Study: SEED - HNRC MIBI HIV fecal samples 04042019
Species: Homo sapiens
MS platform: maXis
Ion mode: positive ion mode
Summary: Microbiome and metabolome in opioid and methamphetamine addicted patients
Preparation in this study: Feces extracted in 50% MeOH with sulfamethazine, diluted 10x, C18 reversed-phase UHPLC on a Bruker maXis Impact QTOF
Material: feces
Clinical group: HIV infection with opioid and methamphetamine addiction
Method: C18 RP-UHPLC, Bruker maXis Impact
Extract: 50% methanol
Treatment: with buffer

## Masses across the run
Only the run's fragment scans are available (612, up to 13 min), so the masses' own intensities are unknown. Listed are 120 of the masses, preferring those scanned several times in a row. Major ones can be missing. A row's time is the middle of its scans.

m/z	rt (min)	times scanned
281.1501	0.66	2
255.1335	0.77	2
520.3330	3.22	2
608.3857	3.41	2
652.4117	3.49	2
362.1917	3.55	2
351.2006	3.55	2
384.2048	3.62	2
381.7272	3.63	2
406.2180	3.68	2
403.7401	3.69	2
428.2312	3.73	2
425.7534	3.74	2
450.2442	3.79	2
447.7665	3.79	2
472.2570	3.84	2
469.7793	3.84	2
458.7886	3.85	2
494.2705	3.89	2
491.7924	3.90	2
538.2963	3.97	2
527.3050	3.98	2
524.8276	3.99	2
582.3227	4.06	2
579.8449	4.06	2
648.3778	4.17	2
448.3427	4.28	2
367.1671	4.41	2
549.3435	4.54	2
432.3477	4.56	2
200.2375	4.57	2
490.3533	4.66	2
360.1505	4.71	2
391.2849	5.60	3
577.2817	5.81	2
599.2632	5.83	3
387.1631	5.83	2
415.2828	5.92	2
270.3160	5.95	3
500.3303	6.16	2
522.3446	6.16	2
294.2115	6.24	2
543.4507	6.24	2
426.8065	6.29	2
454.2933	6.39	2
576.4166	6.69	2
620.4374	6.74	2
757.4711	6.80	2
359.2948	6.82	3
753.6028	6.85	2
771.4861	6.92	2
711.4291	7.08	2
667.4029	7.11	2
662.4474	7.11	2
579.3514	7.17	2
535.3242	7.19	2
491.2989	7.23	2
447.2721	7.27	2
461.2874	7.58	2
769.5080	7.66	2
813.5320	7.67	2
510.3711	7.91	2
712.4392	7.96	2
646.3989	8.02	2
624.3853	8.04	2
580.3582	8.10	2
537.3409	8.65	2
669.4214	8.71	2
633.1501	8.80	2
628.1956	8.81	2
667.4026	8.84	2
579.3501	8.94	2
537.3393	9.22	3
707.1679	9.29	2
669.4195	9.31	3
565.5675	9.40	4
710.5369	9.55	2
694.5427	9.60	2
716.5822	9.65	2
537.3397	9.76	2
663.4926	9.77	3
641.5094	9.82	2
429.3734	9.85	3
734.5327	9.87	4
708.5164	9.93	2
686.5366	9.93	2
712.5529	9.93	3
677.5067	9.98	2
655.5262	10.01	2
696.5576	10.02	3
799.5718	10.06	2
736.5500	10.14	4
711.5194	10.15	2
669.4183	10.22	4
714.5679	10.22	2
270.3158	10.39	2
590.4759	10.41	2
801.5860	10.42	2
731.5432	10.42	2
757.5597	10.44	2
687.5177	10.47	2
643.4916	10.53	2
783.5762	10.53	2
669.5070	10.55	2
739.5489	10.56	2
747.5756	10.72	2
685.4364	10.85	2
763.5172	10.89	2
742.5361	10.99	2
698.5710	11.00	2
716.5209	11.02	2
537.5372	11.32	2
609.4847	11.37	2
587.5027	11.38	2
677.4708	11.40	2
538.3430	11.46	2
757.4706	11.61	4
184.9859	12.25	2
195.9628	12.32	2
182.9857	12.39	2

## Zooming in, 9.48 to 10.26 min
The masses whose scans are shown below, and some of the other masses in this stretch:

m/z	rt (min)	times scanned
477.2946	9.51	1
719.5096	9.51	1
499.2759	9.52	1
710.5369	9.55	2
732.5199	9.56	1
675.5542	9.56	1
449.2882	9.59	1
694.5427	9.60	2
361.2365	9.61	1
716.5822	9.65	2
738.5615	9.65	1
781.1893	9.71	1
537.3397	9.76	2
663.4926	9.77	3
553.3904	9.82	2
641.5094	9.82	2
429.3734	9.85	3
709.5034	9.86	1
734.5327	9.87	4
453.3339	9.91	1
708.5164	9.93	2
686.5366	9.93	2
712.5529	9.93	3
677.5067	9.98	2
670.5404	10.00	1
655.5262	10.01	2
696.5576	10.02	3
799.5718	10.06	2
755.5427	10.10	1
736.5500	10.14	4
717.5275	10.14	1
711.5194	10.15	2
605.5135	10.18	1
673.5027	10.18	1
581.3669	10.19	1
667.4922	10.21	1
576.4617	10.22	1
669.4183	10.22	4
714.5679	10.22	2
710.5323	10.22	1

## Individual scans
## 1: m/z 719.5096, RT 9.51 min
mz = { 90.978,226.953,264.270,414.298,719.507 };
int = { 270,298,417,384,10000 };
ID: Tentative composition C40H72NaO9+. Another ion of the same compound would help confirm this.

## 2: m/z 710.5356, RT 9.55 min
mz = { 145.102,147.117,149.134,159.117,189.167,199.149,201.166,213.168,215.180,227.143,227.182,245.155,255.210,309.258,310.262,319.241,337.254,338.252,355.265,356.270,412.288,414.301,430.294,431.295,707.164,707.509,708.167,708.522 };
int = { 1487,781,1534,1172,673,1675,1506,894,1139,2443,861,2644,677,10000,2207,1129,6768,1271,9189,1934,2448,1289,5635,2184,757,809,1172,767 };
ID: Ion C44H72NO6+, likely [M+H]+ of C44H71NO6; structure open.

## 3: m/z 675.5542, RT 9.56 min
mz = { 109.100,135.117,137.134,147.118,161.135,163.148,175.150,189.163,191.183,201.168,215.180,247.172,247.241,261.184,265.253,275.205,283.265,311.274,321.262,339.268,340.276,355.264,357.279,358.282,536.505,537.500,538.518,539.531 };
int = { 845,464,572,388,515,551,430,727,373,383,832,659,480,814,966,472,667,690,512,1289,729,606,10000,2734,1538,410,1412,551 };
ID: Ion C42H75O6+, likely [M+H]+ of C42H74O6; structure open. This scan alone may not settle the call.
Assigned peaks: 135.117 C10H15+; 163.148 C12H19+; 215.180 C16H23+; 247.241 C18H31+; 261.184 C17H25O2+; 265.253 C18H33O+; 311.274 C23H35+; 339.268 C24H35O+; 355.264 C24H35O2+; 357.279 C24H37O2+
Chance of each structure for C42H74O6 [M+H]+: CCCCCCC(O)CCCCCCCCCCC(=O)OC1CCC2(C)C(C1)CC(O)C1C2CCC2(C)C(C(C)CCC(=O)O)CCC12 (in silico) 0.11; CCCCCCCCCCCCCCCCCC(=O)OC1CCC2(C)C(C1)CC(O)C1C2CC(O)C2(C)C(C(C)CCC(=O)O)CCC12 0.04; none of these 0.85

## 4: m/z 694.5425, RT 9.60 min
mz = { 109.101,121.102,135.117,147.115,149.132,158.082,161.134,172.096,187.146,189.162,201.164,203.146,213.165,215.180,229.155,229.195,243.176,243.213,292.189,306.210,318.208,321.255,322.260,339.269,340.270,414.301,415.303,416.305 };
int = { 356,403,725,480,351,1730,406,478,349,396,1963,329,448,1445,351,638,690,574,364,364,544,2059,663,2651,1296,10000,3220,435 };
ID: Tentatively CCCCCC=CCC=CCCCCCCCC(=O)OC1CCC2(C)C(CCC3C2CC(O)C2(C)C(C(C)CCC(=O)NCC(=O)O)CCC32)C1 or a related isomer (C44H73NO6, [M+H-H2O]+).
Assigned peaks: 121.102 C9H13+; 135.117 C10H15+; 158.082 C7H12NO3+; 201.164 C15H21+; 213.165 C16H21+; 215.180 C16H23+; 229.195 C17H25+; 339.269 C24H35O+; 414.301 C26H40NO3+

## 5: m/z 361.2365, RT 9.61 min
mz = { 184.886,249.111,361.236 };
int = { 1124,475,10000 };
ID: Tentative composition C20H34NaO4+. This scan alone may not settle the call.

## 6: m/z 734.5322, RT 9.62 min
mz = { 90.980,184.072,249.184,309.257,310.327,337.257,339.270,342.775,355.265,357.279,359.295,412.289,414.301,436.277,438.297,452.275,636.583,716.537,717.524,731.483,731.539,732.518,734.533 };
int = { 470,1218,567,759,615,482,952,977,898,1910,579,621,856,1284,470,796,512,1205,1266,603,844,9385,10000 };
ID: Tentative composition C44H73NNaO6+. This scan alone may not settle the call.

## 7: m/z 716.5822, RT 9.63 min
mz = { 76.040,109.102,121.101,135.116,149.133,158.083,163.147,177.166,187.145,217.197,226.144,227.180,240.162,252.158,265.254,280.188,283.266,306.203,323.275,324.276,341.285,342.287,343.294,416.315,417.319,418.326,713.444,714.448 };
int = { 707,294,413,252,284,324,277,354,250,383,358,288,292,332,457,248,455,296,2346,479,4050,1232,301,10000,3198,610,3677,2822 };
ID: Tentative composition C44H78NO6+.
Assigned peaks: 76.040 C2H6NO2+; 121.101 C9H13+; 265.254 C18H33O+; 341.285 C24H37O+; 416.315 C26H42NO3+
Chance of each structure for C44H77NO6 [M+H]+: CCCCCCC(O)CCCCCCCCCCC(=O)OC1CCC2(C)C(CCC3C2CCC2(C)C(C(C)CCC(=O)NCC(=O)O)CCC32)C1 (in silico) 0.18; none of these 0.82

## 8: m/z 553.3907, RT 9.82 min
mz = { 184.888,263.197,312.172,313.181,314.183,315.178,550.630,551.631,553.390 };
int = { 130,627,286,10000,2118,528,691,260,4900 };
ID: Ion C30H58NaO5S+, likely [M+Na]+ of C30H58O5S; structure open.
Assigned peaks: 313.181 C15H30NaO3S+; 553.390 C30H58NaO5S+ precursor
Chance of each structure for C30H58O5S [M+Na]+: Didodecyl 3,3'-sulphinylbispropionate, CCCCCCCCCCCCOC(=O)CC[S+]([O-])CCC(=O)OCCCCCCCCCCCC 0.37; none of these 0.63

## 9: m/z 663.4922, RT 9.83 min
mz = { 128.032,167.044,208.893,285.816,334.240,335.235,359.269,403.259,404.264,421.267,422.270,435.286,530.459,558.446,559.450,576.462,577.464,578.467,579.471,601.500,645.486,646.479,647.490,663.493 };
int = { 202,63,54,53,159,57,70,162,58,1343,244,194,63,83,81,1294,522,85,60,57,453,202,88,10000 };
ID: Tentatively Topostin D (D640), CCCCCCCCCCCCCC(CC(=O)NCC(=O)NC(CO)C(=O)O)OC(=O)CCCCCCCCCCCC(C)C or a related isomer (C36H68N2O7, [M+Na]+). Likely class: Carboxylic acids and derivatives.
Assigned peaks: 128.032 C3H7NNaO3+; 167.044 C7H7N2O3+; 359.269 C22H35N2O2+; 421.267 C21H38N2NaO5+; 576.462 C35H62NO5+; 663.493 C36H68N2NaO7+ precursor

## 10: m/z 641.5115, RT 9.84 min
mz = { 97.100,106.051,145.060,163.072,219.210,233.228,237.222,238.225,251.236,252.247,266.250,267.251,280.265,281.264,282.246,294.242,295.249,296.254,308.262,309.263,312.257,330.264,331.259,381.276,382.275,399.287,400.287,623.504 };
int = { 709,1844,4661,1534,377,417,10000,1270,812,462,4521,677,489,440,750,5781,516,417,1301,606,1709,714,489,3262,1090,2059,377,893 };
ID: Elutes with scan 9, and together they fit one molecule, C36H68N2O7, as [M+Na]+ there and [M+H]+ here. So this ion is probably C36H69N2O7+.
Assigned peaks: 145.060 C5H9N2O3+; 163.072 C5H11N2O4+; 237.222 C16H29O+; 251.236 C17H31O+; 280.265 C18H34NO+; 294.242 C18H32NO2+; 312.257 C21H32N2+•; 330.264 C18H36NO4+; 331.259 C17H35N2O4+; 381.276 C21H37N2O4+
Chance of each structure for C36H68N2O7 [M+H]+: Topostin D (D640), CCCCCCCCCCCCCC(CC(=O)NCC(=O)NC(CO)C(=O)O)OC(=O)CCCCCCCCCCCC(C)C 0.21; CC(C)CCCCCCCCCCCC(=O)OC(CCCCCCCCCCC(C)C)CC(=O)NCC(=O)NC(CO)C(=O)O 0.20; NAGlySer 15:0/16:0, CCCCCCCCCCCCCCC(=O)OC(CCCCCCCC)CCCCCCC(=O)NCC(=O)NC(CO)C(=O)O 0.13; none of these 0.46

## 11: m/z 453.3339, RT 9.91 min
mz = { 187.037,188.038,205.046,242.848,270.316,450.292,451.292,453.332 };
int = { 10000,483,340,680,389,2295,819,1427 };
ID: Formula candidates: C23H50O6P+, score 0.14.

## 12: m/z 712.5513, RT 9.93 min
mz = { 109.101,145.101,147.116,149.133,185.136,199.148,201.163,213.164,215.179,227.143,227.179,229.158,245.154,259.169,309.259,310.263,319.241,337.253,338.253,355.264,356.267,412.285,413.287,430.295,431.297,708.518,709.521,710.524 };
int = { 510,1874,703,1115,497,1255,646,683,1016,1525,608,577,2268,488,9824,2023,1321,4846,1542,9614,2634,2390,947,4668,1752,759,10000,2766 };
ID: Ion C44H74NO6+, likely [M+H]+ of C44H73NO6; structure open.

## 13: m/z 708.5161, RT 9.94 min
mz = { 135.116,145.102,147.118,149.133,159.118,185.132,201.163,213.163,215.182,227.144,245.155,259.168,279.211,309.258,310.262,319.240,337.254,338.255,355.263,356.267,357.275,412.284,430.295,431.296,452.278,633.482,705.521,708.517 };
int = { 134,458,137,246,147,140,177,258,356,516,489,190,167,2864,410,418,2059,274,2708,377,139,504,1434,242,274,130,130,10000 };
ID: Ion C42H71NNaO6+, likely [M+Na]+ of C42H71NO6; structure open. Another ion of the same compound would help confirm this.
Assigned peaks: 145.102 C11H13+; 147.118 C11H15+; 149.133 C11H17+; 159.118 C12H15+; 185.132 C14H17+; 213.163 C16H21+; 227.144 C16H19O+; 245.155 C16H21O2+; 259.168 C15H24NaO2+; 279.211 C21H27+; 309.258 C23H33+; 337.254 C24H33O+; 355.263 C24H35O2+; 412.284 C26H38NO3+; 430.295 C26H40NO4+; 452.278 C26H39NNaO4+; 708.517 C42H71NNaO6+ precursor

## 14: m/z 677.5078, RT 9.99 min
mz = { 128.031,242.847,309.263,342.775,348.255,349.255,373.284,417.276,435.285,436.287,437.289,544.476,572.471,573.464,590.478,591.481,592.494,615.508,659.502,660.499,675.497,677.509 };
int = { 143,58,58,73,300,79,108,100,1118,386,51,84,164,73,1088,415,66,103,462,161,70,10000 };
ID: Tentative composition C37H70N2NaO7+. This scan alone may not settle the call.

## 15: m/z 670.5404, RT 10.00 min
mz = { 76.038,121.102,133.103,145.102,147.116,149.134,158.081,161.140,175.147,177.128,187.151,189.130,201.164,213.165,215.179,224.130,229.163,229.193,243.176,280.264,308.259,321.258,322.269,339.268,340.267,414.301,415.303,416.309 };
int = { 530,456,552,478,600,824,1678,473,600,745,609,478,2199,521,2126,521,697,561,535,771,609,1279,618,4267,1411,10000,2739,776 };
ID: Tentatively CCCCCCCCCCCCCCCC(=O)OC1CCC2(C)C(CCC3C2CC(O)C2(C)C(C(C)CCC(=O)NCC(=O)O)CCC32)C1 or a related isomer (C42H73NO6, [M+H-H2O]+).
Assigned peaks: 76.038 C2H6NO2+; 121.102 C9H13+; 145.102 C11H13+; 158.081 C7H12NO3+; 177.128 C12H17O+; 201.164 C15H21+; 215.179 C16H23+; 280.264 C18H34NO+; 308.259 C19H34NO2+; 321.258 C24H33+; 339.268 C24H35O+; 414.301 C26H40NO3+

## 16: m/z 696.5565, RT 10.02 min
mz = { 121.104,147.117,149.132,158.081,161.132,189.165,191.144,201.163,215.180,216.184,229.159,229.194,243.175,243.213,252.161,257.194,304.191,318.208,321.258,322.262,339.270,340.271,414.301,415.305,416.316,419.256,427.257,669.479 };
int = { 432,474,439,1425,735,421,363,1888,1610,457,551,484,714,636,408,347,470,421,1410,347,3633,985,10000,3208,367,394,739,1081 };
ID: Tentative composition C44H74NO5+.
Assigned peaks: 147.117 C11H15+; 149.132 C11H17+; 158.081 C7H12NO3+; 161.132 C12H17+; 201.163 C15H21+; 215.180 C16H23+; 229.159 C16H21O+; 243.175 C17H23O+; 304.191 C18H26NO3+; 321.258 C24H33+; 339.270 C24H35O+; 414.301 C26H40NO3+

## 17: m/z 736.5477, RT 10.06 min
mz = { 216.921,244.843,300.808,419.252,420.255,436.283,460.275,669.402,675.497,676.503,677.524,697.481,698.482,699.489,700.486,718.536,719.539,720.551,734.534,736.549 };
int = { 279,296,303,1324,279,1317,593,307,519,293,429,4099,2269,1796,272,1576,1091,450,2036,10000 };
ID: Tentative composition C44H75NNaO6+. This scan alone may not settle the call.

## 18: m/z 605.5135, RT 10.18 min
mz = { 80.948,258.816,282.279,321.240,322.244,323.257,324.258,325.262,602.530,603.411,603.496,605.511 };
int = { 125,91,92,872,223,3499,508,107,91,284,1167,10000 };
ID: Ion C36H70NaO5+, likely [M+Na]+ of C36H70O5; structure open. Likely class: Fatty Acyls. Another ion of the same compound would help confirm this.
Assigned peaks: 321.240 C18H34NaO3+; 323.257 C18H36NaO3+; 605.511 C36H70NaO5+ precursor

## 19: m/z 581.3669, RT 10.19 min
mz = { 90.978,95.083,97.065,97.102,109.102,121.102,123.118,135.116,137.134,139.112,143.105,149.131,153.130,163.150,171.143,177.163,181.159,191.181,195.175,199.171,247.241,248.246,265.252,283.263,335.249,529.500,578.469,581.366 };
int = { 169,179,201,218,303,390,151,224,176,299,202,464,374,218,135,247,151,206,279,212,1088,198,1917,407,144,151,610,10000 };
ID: By mass alone: 139.112 C9H15O+, 109.102 C8H13+.

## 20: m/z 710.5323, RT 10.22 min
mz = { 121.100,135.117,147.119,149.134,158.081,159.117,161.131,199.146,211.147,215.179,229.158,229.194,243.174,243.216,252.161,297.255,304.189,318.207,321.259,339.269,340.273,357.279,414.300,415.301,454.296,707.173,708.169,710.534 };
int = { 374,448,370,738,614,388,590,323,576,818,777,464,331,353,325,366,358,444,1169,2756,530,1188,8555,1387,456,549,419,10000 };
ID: Ion C42H73NNaO6+, likely [M+Na]+ of C42H73NO6; structure open. Another ion of the same compound would help confirm this.
Assigned peaks: 135.117 C10H15+; 158.081 C7H12NO3+; 159.117 C12H15+; 215.179 C16H23+; 229.158 C16H21O+; 229.194 C17H25+; 304.189 C16H27NNaO3+; 318.207 C19H28NO3+; 321.259 C24H33+; 339.269 C24H35O+; 357.279 C24H37O2+; 414.300 C26H40NO3+; 710.534 C42H73NNaO6+ precursor

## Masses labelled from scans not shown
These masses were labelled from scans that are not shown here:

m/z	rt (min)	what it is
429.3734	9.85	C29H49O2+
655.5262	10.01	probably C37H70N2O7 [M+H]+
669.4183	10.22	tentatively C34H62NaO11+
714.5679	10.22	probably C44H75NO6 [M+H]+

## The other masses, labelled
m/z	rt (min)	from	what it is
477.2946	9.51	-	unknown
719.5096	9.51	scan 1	tentatively C40H72NaO9+
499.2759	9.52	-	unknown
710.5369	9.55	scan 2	probably C44H71NO6 [M+H]+
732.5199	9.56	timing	probably [M+Na]+ of the molecule that gives 710.5369 (C44H71NO6)
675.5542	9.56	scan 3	probably C42H74O6 [M+H]+
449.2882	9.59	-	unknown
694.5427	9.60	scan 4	tentatively CCCCCC=CCC=CCCCCCCCC(=O)OC1CCC2(C)C(CCC3C2CC(O)C2(C)C(C(C)CCC(=O)NCC(=O)O)CCC32)C1 or an isomer, C44H73NO6 [M+H-H2O]+
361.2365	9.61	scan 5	tentatively C20H34NaO4+
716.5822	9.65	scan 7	tentatively C44H78NO6+
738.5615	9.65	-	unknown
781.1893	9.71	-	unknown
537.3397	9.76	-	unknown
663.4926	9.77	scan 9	tentatively Topostin D (D640) or an isomer, C36H68N2O7 [M+Na]+
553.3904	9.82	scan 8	probably C30H58O5S [M+Na]+
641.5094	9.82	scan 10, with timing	probably [M+H]+ of the molecule that gives 663.4926 (tentatively Topostin D (D640) or an isomer)
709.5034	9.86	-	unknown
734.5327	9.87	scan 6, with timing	probably [M+Na]+ of the molecule that gives 712.5529 (C44H73NO6)
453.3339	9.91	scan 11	unknown
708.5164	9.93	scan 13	probably C42H71NO6 [M+Na]+
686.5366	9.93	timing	probably [M+H]+ of the molecule that gives 708.5164 (C42H71NO6)
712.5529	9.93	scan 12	probably C44H73NO6 [M+H]+
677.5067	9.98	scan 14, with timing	probably [M+Na]+ of the molecule that gives 655.5262 (C37H70N2O7)
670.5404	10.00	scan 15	tentatively CCCCCCCCCCCCCCCC(=O)OC1CCC2(C)C(CCC3C2CC(O)C2(C)C(C(C)CCC(=O)NCC(=O)O)CCC32)C1 or an isomer, C42H73NO6 [M+H-H2O]+
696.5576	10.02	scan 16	tentatively C44H74NO5+
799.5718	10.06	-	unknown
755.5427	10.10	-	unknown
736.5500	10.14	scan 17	tentatively C44H75NNaO6+
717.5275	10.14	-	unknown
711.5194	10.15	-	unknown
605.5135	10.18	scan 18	probably C36H70O5 [M+Na]+
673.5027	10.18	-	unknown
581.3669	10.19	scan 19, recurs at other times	unknown (perhaps background, or a peak's tail)
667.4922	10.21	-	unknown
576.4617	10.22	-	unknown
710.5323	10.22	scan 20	probably C42H73NO6 [M+Na]+

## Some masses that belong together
- At 9.55 min, 2 masses probably come from one molecule, C44H71NO6: 710.5369 [M+H]+ and 732.5199 [M+Na]+.
- At 9.77 min, 2 masses probably come from one molecule, tentatively Topostin D (D640) or an isomer (C36H68N2O7): 663.4926 [M+Na]+ and 641.5094 [M+H]+.
- At 9.93 min, 2 masses probably come from one molecule, C42H71NO6: 708.5164 [M+Na]+ and 686.5366 [M+H]+.
- At 9.93 min, 2 masses probably come from one molecule, C44H73NO6: 712.5529 [M+H]+ and 734.5327 [M+Na]+.
- At 10.01 min, 2 masses probably come from one molecule, C37H70N2O7: 655.5262 [M+H]+ and 677.5067 [M+Na]+.